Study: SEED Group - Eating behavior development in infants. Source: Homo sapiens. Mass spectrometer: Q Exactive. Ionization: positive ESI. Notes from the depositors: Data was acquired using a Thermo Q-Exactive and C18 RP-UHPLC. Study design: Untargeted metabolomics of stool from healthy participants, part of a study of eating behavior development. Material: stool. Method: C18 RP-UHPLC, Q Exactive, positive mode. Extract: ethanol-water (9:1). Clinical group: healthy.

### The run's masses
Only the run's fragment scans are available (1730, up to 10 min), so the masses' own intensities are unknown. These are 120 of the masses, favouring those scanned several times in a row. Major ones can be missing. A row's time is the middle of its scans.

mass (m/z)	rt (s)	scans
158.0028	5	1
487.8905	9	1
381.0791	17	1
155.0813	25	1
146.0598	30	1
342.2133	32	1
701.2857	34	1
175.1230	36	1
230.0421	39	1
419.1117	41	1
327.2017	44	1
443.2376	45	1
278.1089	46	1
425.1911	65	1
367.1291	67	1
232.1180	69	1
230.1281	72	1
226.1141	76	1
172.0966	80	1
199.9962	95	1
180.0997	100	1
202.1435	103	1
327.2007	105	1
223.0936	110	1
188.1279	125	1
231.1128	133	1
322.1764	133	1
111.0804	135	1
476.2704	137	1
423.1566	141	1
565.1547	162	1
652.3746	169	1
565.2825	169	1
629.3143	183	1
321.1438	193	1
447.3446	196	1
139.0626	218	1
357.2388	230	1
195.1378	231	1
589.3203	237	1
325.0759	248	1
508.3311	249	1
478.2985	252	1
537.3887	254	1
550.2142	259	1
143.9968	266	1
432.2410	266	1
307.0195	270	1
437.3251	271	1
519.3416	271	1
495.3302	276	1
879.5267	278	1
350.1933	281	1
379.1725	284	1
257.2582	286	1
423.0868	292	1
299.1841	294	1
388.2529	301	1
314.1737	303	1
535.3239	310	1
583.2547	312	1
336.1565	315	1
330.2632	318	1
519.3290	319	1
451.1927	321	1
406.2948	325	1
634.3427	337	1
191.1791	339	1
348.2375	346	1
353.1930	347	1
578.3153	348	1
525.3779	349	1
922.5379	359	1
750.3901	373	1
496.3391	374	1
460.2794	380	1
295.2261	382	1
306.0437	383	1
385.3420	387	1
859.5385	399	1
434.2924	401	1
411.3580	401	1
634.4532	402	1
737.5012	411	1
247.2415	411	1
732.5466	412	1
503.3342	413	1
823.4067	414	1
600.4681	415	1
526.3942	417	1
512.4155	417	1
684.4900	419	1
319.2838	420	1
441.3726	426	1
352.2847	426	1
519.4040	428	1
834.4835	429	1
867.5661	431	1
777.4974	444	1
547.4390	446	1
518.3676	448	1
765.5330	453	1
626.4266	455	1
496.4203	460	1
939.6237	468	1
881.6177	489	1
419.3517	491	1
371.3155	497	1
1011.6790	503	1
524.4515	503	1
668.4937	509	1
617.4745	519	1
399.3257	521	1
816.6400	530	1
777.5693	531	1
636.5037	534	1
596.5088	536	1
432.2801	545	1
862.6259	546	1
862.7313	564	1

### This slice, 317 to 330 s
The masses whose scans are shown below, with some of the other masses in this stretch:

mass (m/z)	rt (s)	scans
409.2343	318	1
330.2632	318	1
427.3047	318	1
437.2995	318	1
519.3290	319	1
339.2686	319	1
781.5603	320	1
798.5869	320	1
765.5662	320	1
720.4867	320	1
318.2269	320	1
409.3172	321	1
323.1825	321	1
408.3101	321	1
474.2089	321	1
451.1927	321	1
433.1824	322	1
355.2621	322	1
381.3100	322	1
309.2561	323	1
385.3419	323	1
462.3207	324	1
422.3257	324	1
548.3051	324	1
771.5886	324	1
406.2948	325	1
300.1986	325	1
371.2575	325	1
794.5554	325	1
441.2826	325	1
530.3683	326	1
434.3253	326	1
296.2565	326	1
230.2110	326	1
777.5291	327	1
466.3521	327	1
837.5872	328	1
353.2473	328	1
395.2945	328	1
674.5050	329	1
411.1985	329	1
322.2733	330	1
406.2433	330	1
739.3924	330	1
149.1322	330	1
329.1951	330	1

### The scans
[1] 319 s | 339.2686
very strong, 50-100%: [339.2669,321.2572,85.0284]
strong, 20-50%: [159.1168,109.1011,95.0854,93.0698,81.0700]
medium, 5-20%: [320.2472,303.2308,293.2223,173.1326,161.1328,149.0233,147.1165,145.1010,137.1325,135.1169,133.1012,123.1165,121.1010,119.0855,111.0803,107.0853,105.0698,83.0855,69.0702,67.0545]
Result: Best ion formula, uncertain: C24H35O+. Estimated probability 0.55.
Peaks: 67.0545 = C5H7+; 69.0702 = C5H9+; 81.0700 = C6H9+; 83.0855 = C6H11+; 93.0698 = C7H9+; 95.0854 = C7H11+; 105.0698 = C8H9+; 107.0853 = C8H11+; 109.1011 = C8H13+; 111.0803 = C7H11O+; 119.0855 = C9H11+; 123.1165 = C9H15+; 135.1169 = C10H15+; 137.1325 = C10H17+; 145.1010 = C11H13+; 147.1165 = C11H15+; 159.1168 = C12H15+; 161.1328 = C12H17+; 173.1326 = C13H17+; 321.2572 = C24H33+ loss of H2O; 339.2669 = precursor

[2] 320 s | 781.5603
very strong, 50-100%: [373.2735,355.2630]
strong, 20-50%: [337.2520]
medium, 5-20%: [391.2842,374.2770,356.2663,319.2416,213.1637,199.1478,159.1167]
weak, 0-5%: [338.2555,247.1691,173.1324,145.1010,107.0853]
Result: Ion formula C48H77O8+; adduct and structure open. Estimated probability 1.00. Class: Steroids and steroid derivatives.
Peaks: 107.0853 = C8H11+; 145.1010 = C11H13+; 159.1167 = C12H15+; 173.1324 = C13H17+; 199.1478 = C15H19+; 213.1637 = C16H21+; 247.1691 = C16H23O2+; 319.2416 = C24H31+; 337.2520 = C24H33O+; 355.2630 = C24H35O2+; 373.2735 = C24H37O3+; 391.2842 = C24H39O4+

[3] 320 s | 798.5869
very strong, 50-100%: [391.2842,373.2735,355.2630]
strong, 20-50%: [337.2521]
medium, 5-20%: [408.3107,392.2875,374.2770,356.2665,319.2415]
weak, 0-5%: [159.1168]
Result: Best ion formula, uncertain: C48H80NO8+. Another ion of the same compound would help confirm this. Estimated probability 0.80.
Peaks: 159.1168 = C12H15+; 319.2415 = C24H31+; 337.2521 = C24H33O+; 355.2630 = C24H35O2+; 373.2735 = C24H37O3+; 391.2842 = C24H39O4+; 408.3107 = C24H42NO4+

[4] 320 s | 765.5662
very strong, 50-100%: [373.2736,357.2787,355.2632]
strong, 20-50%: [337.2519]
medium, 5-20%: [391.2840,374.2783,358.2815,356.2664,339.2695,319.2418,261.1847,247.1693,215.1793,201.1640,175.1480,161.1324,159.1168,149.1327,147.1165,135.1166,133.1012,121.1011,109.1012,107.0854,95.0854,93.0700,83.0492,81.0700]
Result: Best ion formula, uncertain: C48H77O7+. The call may need more than this one scan. Estimated probability 0.59.
Ranked candidates: CC(CCC(=O)OC1CCC2(C)C(C1)CC(O)C1C2CCC2(C)C(C(C)CCC(=O)O)CCC12)C1CCC2C3C(=O)CC4CC(O)CCC4(C)C3CCC12C as [M+H]+, p=0.15; CC(CCC(=O)O)C1CCC2C3C(O)CC4CC(OC(=O)CCC(C)C5CCC6C7C(O)CC8CC(O)CCC8(C)C7CC(O)C56C)CCC4(C)C3CCC12C as [M+H-H2O]+, p=0.05; CC(CCC(=O)OC1CCC2(C)C(CCC3C2CC(O)C2(C)C(C(C)CCC(=O)O)CCC32)C1)C1CCC2C3CCC4CC(O)CCC4(C)C3CC(=O)C12C as [M+H]+, p=0.03; something else, p=0.77
Peaks: 81.0700 = C6H9+; 83.0492 = C5H7O+; 93.0700 = C7H9+; 95.0854 = C7H11+; 107.0854 = C8H11+; 109.1012 = C8H13+; 135.1166 = C10H15+; 147.1165 = C11H15+; 149.1327 = C11H17+; 159.1168 = C12H15+; 161.1324 = C12H17+; 175.1480 = C13H19+; 201.1640 = C15H21+; 215.1793 = C16H23+; 247.1693 = C16H23O2+; 261.1847 = C17H25O2+; 319.2418 = C24H31+; 337.2519 = C24H33O+; 339.2695 = C24H35O+; 355.2632 = C24H35O2+; 357.2787 = C24H37O2+; 373.2736 = C24H37O3+; 391.2840 = C24H39O4+

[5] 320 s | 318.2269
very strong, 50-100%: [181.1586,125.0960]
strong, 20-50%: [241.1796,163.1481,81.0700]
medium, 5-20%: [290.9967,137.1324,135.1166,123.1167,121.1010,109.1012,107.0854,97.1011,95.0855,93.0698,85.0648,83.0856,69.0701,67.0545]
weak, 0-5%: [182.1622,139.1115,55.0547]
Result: Ion C16H32NO5+, likely [M+NH4]+ of C16H28O5; structure open. Estimated probability 0.93.
Peaks: 55.0547 = C4H7+; 67.0545 = C5H7+; 69.0701 = C5H9+; 81.0700 = C6H9+; 83.0856 = C6H11+; 85.0648 = C5H9O+; 93.0698 = C7H9+; 95.0855 = C7H11+; 97.1011 = C7H13+; 107.0854 = C8H11+; 109.1012 = C8H13+; 123.1167 = C9H15+; 125.0960 = C8H13O+; 135.1166 = C10H15+; 137.1324 = C10H17+; 139.1115 = C9H15O+; 163.1481 = C12H19+; 181.1586 = C12H21O+; 241.1796 = C14H25O3+ loss of C2H7NO2

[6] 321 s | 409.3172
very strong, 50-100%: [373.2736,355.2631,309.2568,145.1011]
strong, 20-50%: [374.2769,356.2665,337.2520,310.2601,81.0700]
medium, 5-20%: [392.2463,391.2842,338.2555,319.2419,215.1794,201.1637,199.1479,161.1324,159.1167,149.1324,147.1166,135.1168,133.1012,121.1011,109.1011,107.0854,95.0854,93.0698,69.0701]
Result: Small ions: 161.1324 C12H17+, 159.1167 C12H15+, 149.1324 C11H17+, 147.1166 C11H15+, 145.1011 C11H13+, 135.1168 C10H15+, 109.1011 C8H13+, 107.0854 C8H11+, 95.0854 C7H11+, 93.0698 C7H9+, 81.0700 C6H9+, 69.0701 C5H9+. Formula: undetermined. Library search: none.

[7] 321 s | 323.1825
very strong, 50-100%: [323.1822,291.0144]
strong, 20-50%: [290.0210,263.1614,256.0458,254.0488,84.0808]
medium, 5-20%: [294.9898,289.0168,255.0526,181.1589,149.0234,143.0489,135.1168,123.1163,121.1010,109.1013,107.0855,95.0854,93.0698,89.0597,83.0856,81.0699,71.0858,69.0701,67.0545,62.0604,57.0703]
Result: Appears at about the same time as scan 5, and the two masses fit one molecule, C16H28O5, as [M+NH4]+ there and [M+Na]+ here. Without that clue: Losses from the precursor: C2H4O2 to 263.1614. Small ions: 135.1168 C10H15+, 123.1163 C9H15+, 109.1013 C8H13+, 107.0855 C8H11+, 95.0854 C7H11+, 93.0698 C7H9+, 89.0597 C4H9O2+, 84.0808 C5H10N+, 83.0856 C6H11+, 81.0699 C6H9+, 71.0858 C5H11+, 69.0701 C5H9+, 67.0545 C5H7+, 62.0604 C2H8NO+, 57.0703 C4H9+. Commonly read as 89.0597 (polyethylene glycol unit), 84.0808 (lysine or pipecolate immonium), though other structures fit. Formula: undetermined. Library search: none.

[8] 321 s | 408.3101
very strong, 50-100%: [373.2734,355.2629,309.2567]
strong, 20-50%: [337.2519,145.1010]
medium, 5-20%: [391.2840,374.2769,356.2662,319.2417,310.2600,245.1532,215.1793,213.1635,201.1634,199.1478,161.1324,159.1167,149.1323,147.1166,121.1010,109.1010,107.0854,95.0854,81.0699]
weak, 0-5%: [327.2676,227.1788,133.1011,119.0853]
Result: [M+NH4]+ of C24H38O4. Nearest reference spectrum 12-Ketolithocholic acid, C1(O)CCC2(C)C(CCC3C2CC(=O)C2(C)C(C(C)CCC(=O)O)CCC32)C1; the fit is partial, so an isomer is as likely. Belongs to Steroids and steroid derivatives.
Peaks: 81.0699 = C6H9+; 95.0854 = C7H11+; 107.0854 = C8H11+; 109.1010 = C8H13+; 119.0853 = C9H11+; 145.1010 = C11H13+; 147.1166 = C11H15+; 149.1323 = C11H17+; 159.1167 = C12H15+; 161.1324 = C12H17+; 199.1478 = C15H19+; 201.1634 = C15H21+; 213.1635 = C16H21+; 215.1793 = C16H23+; 309.2567 = C23H33+; 337.2519 = C24H33O+; 355.2629 = C24H35O2+ loss of 2 H2O + NH3; 373.2734 = C24H37O3+ loss of H2O + NH3; 391.2840 = C24H39O4+ loss of NH3

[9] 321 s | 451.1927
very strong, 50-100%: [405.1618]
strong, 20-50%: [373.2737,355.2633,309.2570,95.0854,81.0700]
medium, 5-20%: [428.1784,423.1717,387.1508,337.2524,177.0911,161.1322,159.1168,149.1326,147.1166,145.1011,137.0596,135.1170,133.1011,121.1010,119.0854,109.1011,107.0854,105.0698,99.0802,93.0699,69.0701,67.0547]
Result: Best ion formula, uncertain: C21H32NaO9+. Another ion of the same compound would help confirm this. Much of the strong signal is not assigned to this ion.

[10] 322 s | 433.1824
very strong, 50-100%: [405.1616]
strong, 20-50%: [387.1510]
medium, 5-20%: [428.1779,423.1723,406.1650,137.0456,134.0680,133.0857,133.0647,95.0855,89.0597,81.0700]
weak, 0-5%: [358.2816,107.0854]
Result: Small ions: 137.0456 C5H5N4O+, 95.0855 C7H11+, 89.0597 C4H9O2+, 81.0700 C6H9+. Formula: undetermined. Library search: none.

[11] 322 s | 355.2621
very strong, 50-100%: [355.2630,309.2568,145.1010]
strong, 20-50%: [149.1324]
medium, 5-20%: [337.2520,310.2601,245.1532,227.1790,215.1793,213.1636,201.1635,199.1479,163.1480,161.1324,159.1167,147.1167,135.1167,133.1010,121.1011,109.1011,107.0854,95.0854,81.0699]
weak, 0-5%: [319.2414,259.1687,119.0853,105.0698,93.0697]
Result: Appears at about the same time as scan 8, and the two masses fit one molecule, C24H38O4, as [M+NH4]+ there and [M+H-2H2O]+ here. The ion is then C24H35O2+.
Peaks: 81.0699 = C6H9+; 93.0697 = C7H9+; 95.0854 = C7H11+; 105.0698 = C8H9+; 107.0854 = C8H11+; 109.1011 = C8H13+; 119.0853 = C9H11+; 135.1167 = C10H15+; 145.1010 = C11H13+; 147.1167 = C11H15+; 149.1324 = C11H17+; 159.1167 = C12H15+; 161.1324 = C12H17+; 163.1480 = C12H19+; 199.1479 = C15H19+; 201.1635 = C15H21+; 213.1636 = C16H21+; 215.1793 = C16H23+; 227.1790 = C17H23+; 245.1532 = C16H21O2+; 259.1687 = C17H23O2+ loss of C7H12; 309.2568 = C23H33+ loss of CH2O2; 319.2414 = C24H31+ loss of 2 H2O; 337.2520 = C24H33O+ loss of H2O; 355.2630 = precursor

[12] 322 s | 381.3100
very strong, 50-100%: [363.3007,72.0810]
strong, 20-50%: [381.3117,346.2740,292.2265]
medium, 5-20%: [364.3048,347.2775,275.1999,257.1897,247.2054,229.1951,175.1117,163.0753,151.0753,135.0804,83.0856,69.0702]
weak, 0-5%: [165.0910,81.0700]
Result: Ion formula C22H41N2O3+; adduct and structure open. Estimated probability 0.99.
Peaks: 69.0702 = C5H9+; 72.0810 = C4H10N+; 81.0700 = C6H9+; 83.0856 = C6H11+; 135.0804 = C9H11O+; 151.0753 = C9H11O2+; 163.0753 = C10H11O2+; 165.0910 = C10H13O2+; 175.1117 = C12H15O+; 247.2054 = C17H27O+; 292.2265 = C18H30NO2+ loss of C4H11NO; 346.2740 = C22H36NO2+ loss of H2O + NH3; 363.3007 = C22H39N2O2+ loss of H2O; 381.3117 = precursor

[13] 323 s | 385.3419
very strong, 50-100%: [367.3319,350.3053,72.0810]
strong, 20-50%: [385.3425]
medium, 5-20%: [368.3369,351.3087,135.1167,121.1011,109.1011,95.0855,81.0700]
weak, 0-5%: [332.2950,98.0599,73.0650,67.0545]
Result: Ion C22H45N2O3+, likely [M+H]+ of C22H44N2O3; structure open. Estimated probability 0.98.
Peaks: 67.0545 = C5H7+; 72.0810 = C4H10N+; 73.0650 = C4H9O+; 81.0700 = C6H9+; 95.0855 = C7H11+; 98.0599 = C5H8NO+; 109.1011 = C8H13+; 135.1167 = C10H15+; 332.2950 = C22H38NO+ loss of 2 H2O + NH3; 350.3053 = C22H40NO2+ loss of H2O + NH3; 367.3319 = C22H43N2O2+ loss of H2O; 385.3425 = precursor

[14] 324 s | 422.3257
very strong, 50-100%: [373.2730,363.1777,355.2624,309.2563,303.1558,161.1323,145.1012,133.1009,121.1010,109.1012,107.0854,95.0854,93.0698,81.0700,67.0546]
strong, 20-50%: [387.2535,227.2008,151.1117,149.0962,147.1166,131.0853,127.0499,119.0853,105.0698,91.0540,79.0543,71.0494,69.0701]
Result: Best ion formula, uncertain: C25H44NO4+. Estimated probability 0.78.
Peaks: 67.0546 = C5H7+; 69.0701 = C5H9+; 71.0494 = C4H7O+; 79.0543 = C6H7+; 81.0700 = C6H9+; 91.0540 = C7H7+; 93.0698 = C7H9+; 95.0854 = C7H11+; 105.0698 = C8H9+; 107.0854 = C8H11+; 109.1012 = C8H13+; 119.0853 = C9H11+; 131.0853 = C10H11+; 145.1012 = C11H13+; 147.1166 = C11H15+; 149.0962 = C10H13O+; 151.1117 = C10H15O+; 161.1323 = C12H17+; 227.2008 = C14H27O2+; 309.2563 = C23H33+; 355.2624 = C24H35O2+; 373.2730 = C24H37O3+

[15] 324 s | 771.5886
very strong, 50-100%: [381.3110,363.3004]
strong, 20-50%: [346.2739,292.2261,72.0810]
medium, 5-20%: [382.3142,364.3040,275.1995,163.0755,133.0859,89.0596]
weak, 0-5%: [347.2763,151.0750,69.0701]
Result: Small ions: 89.0596 C4H9O2+, 72.0810 C4H10N+. Commonly read as 89.0596 (polyethylene glycol unit), though other structures fit. Formula: undetermined. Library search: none.

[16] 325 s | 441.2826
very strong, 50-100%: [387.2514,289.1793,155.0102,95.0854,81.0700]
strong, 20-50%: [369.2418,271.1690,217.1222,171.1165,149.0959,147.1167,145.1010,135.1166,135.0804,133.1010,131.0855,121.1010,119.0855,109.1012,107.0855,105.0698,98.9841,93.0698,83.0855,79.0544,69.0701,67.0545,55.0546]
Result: Ion C24H41O7+, likely [M+H]+ of C24H40O7; structure open. This scan alone may not settle the call. Estimated probability 0.84.
Peaks: 55.0546 = C4H7+; 67.0545 = C5H7+; 69.0701 = C5H9+; 79.0544 = C6H7+; 81.0700 = C6H9+; 83.0855 = C6H11+; 93.0698 = C7H9+; 95.0854 = C7H11+; 105.0698 = C8H9+; 107.0855 = C8H11+; 109.1012 = C8H13+; 119.0855 = C9H11+; 131.0855 = C10H11+; 135.0804 = C9H11O+; 135.1166 = C10H15+; 145.1010 = C11H13+; 147.1167 = C11H15+; 149.0959 = C10H13O+; 171.1165 = C13H15+; 217.1222 = C14H17O2+; 369.2418 = C24H33O3+; 387.2514 = C24H35O4+ loss of 3 H2O

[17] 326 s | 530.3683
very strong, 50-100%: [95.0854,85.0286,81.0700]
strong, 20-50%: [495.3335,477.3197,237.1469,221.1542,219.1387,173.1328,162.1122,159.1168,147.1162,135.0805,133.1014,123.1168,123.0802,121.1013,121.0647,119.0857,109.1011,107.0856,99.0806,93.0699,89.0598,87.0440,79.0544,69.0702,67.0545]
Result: Best ion formula, uncertain: C28H52NO8+. Estimated probability 0.59.
Peaks: 67.0545 = C5H7+; 69.0702 = C5H9+; 79.0544 = C6H7+; 81.0700 = C6H9+; 85.0286 = C4H5O2+; 87.0440 = C4H7O2+; 93.0699 = C7H9+; 95.0854 = C7H11+; 99.0806 = C6H11O+; 107.0856 = C8H11+; 109.1011 = C8H13+; 119.0857 = C9H11+; 121.0647 = C8H9O+; 123.0802 = C8H11O+; 123.1168 = C9H15+; 135.0805 = C9H11O+; 147.1162 = C11H15+; 159.1168 = C12H15+; 162.1122 = C7H16NO3+; 173.1328 = C13H17+; 219.1387 = C14H19O2+; 221.1542 = C14H21O2+; 477.3197 = C28H45O6+ loss of 2 H2O + NH3; 495.3335 = C28H47O7+ loss of H2O + NH3

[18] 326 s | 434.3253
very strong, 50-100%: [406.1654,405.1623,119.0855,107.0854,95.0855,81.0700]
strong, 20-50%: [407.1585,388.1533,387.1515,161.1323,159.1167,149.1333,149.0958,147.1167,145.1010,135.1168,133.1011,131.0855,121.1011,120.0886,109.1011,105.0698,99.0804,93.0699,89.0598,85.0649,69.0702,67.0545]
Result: Ion C26H44NO4+, likely [M+NH4]+ of C26H40O4; structure open. Estimated probability 0.85.
Ranked candidates for C26H43NO4 [M+H]+: Glycolithocholic acid, CC(CCC(=O)NCC(=O)O)C1CCC2C3CCC4CC(O)CCC4(C)C3CCC12C, p=0.15; something else, p=0.85
Peaks: 67.0545 = C5H7+; 69.0702 = C5H9+; 81.0700 = C6H9+; 85.0649 = C5H9O+; 93.0699 = C7H9+; 95.0855 = C7H11+; 99.0804 = C6H11O+; 105.0698 = C8H9+; 107.0854 = C8H11+; 109.1011 = C8H13+; 119.0855 = C9H11+; 131.0855 = C10H11+; 135.1168 = C10H15+; 145.1010 = C11H13+; 147.1167 = C11H15+; 149.0958 = C10H13O+; 149.1333 = C11H17+; 159.1167 = C12H15+; 161.1323 = C12H17+

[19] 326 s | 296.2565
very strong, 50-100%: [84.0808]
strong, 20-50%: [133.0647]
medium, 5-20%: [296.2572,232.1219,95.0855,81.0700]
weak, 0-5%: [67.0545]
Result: Small ions: 95.0855 C7H11+, 84.0808 C5H10N+, 81.0700 C6H9+. Commonly read as 84.0808 (lysine or pipecolate immonium), though other structures fit. Formula: undetermined. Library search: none.

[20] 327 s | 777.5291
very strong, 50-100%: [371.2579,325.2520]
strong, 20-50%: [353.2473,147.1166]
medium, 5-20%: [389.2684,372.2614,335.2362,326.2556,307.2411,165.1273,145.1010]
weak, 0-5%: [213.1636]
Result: Best ion formula, uncertain: C48H73O8+. Estimated probability 0.90.
Peaks: 145.1010 = C11H13+; 147.1166 = C11H15+; 165.1273 = C11H17O+; 213.1636 = C16H21+; 307.2411 = C23H31+; 325.2520 = C23H33O+; 335.2362 = C24H31O+; 353.2473 = C24H33O2+; 371.2579 = C24H35O3+; 389.2684 = C24H37O4+

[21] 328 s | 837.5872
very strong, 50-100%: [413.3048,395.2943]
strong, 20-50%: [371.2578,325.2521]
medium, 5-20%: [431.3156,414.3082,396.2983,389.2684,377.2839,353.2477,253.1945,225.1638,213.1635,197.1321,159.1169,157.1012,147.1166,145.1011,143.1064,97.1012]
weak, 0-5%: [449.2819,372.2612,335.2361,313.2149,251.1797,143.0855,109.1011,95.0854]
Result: Ion C51H81O9+, likely [M+H]+ of C51H80O9; structure open. Estimated probability 0.70.
Peaks: 95.0854 = C7H11+; 97.1012 = C7H13+; 109.1011 = C8H13+; 143.0855 = C11H11+; 143.1064 = C8H15O2+; 145.1011 = C11H13+; 147.1166 = C11H15+; 157.1012 = C12H13+; 159.1169 = C12H15+; 197.1321 = C15H17+; 213.1635 = C16H21+; 225.1638 = C17H21+; 251.1797 = C19H23+; 253.1945 = C19H25+; 313.2149 = C21H29O2+; 325.2521 = C23H33O+; 335.2361 = C24H31O+; 353.2477 = C24H33O2+; 371.2578 = C24H35O3+; 377.2839 = C27H37O+; 389.2684 = C24H37O4+; 395.2943 = C27H39O2+; 413.3048 = C27H41O3+; 431.3156 = C27H43O4+; 449.2819 = C33H37O+

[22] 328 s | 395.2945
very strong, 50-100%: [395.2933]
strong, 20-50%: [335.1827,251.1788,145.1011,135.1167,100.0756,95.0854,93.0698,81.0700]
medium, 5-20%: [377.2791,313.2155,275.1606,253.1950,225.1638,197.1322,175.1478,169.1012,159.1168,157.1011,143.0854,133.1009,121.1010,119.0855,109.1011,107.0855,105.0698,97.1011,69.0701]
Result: Ion formula C27H39O2+; adduct and structure open. Estimated probability 1.00.
Ranked candidates: Calcipotriol, C=C1C(=CC=C2CCCC3(C)C2CCC3C(C)C=CC(O)C2CC2)CC(O)CC1O as [M+H-H2O]+, p=0.19; CC(CCCC(C)C1CCC2C3=CC=C4CC(O)CC(O)C4(C)C3CCC21C)C(=O)O as [M+H-2H2O]+ (in silico), p=0.03; something else, p=0.78
Peaks: 69.0701 = C5H9+; 81.0700 = C6H9+; 93.0698 = C7H9+; 95.0854 = C7H11+; 97.1011 = C7H13+; 105.0698 = C8H9+; 107.0855 = C8H11+; 109.1011 = C8H13+; 119.0855 = C9H11+; 135.1167 = C10H15+; 143.0854 = C11H11+; 145.1011 = C11H13+; 157.1011 = C12H13+; 159.1168 = C12H15+; 169.1012 = C13H13+; 175.1478 = C13H19+; 197.1322 = C15H17+; 225.1638 = C17H21+; 251.1788 = C19H23+; 253.1950 = C19H25+; 313.2155 = C21H29O2+ loss of C6H10; 395.2933 = precursor

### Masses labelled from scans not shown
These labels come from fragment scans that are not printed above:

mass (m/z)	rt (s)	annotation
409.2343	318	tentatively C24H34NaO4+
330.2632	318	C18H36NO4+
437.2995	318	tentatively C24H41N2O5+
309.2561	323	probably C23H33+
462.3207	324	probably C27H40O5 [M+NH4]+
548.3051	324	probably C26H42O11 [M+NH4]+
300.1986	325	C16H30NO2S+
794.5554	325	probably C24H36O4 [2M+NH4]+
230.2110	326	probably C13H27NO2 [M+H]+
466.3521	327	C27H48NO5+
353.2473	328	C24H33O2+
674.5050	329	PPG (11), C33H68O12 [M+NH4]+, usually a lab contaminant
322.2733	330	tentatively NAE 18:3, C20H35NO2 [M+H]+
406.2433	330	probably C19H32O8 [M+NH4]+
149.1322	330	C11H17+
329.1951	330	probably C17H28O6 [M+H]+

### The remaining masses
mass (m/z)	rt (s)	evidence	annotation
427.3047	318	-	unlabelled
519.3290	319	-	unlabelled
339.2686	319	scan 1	tentatively C24H35O+
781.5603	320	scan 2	C48H77O8+
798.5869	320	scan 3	tentatively C48H80NO8+
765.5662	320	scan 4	tentatively C48H77O7+
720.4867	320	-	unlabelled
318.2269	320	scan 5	probably C16H28O5 [M+NH4]+
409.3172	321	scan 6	unlabelled
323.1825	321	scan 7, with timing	probably [M+Na]+ of the molecule that gives 318.2269 (C16H28O5)
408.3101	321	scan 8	tentatively 12-Ketolithocholic acid or an isomer, C24H38O4 [M+NH4]+
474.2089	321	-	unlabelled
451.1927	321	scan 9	tentatively C21H32NaO9+ (the spectrum may be mixed)
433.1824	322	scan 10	unlabelled
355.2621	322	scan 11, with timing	probably [M+H-2H2O]+ of the molecule that gives 408.3101 (tentatively 12-Ketolithocholic acid or an isomer)
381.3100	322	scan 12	C22H41N2O3+
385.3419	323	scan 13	probably C22H44N2O3 [M+H]+
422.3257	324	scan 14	tentatively C25H44NO4+
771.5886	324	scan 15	unlabelled
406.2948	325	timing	probably [M+NH4]+ of the molecule that gives 794.5554 (C24H36O4)
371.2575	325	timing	probably [M+H-H2O]+ of the molecule that gives 794.5554 (C24H36O4)
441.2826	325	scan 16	probably C24H40O7 [M+H]+
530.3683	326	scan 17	tentatively C28H52NO8+
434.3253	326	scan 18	probably C26H40O4 [M+NH4]+
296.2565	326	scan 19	unlabelled
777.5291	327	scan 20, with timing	probably [2M+H]+ of the molecule that gives 794.5554 (C24H36O4)
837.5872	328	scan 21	probably C51H80O9 [M+H]+
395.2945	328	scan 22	C27H39O2+
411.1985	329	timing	probably [M+Na]+ of the molecule that gives 406.2433 (C19H32O8)
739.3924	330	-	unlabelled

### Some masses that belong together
- At 320 s, 2 masses probably come from one molecule, C16H28O5: 318.2269 [M+NH4]+ and 323.1825 [M+Na]+.
- At 321 s, 2 masses probably come from one molecule, tentatively 12-Ketolithocholic acid or an isomer (C24H38O4): 408.3101 [M+NH4]+ and 355.2621 [M+H-2H2O]+.
- At 325 s, 4 masses probably come from one molecule, C24H36O4: 794.5554 [2M+NH4]+, 406.2948 [M+NH4]+, 371.2575 [M+H-H2O]+ and 777.5291 [2M+H]+.
- At 330 s, 2 masses probably come from one molecule, C19H32O8: 406.2433 [M+NH4]+ and 411.1985 [M+Na]+.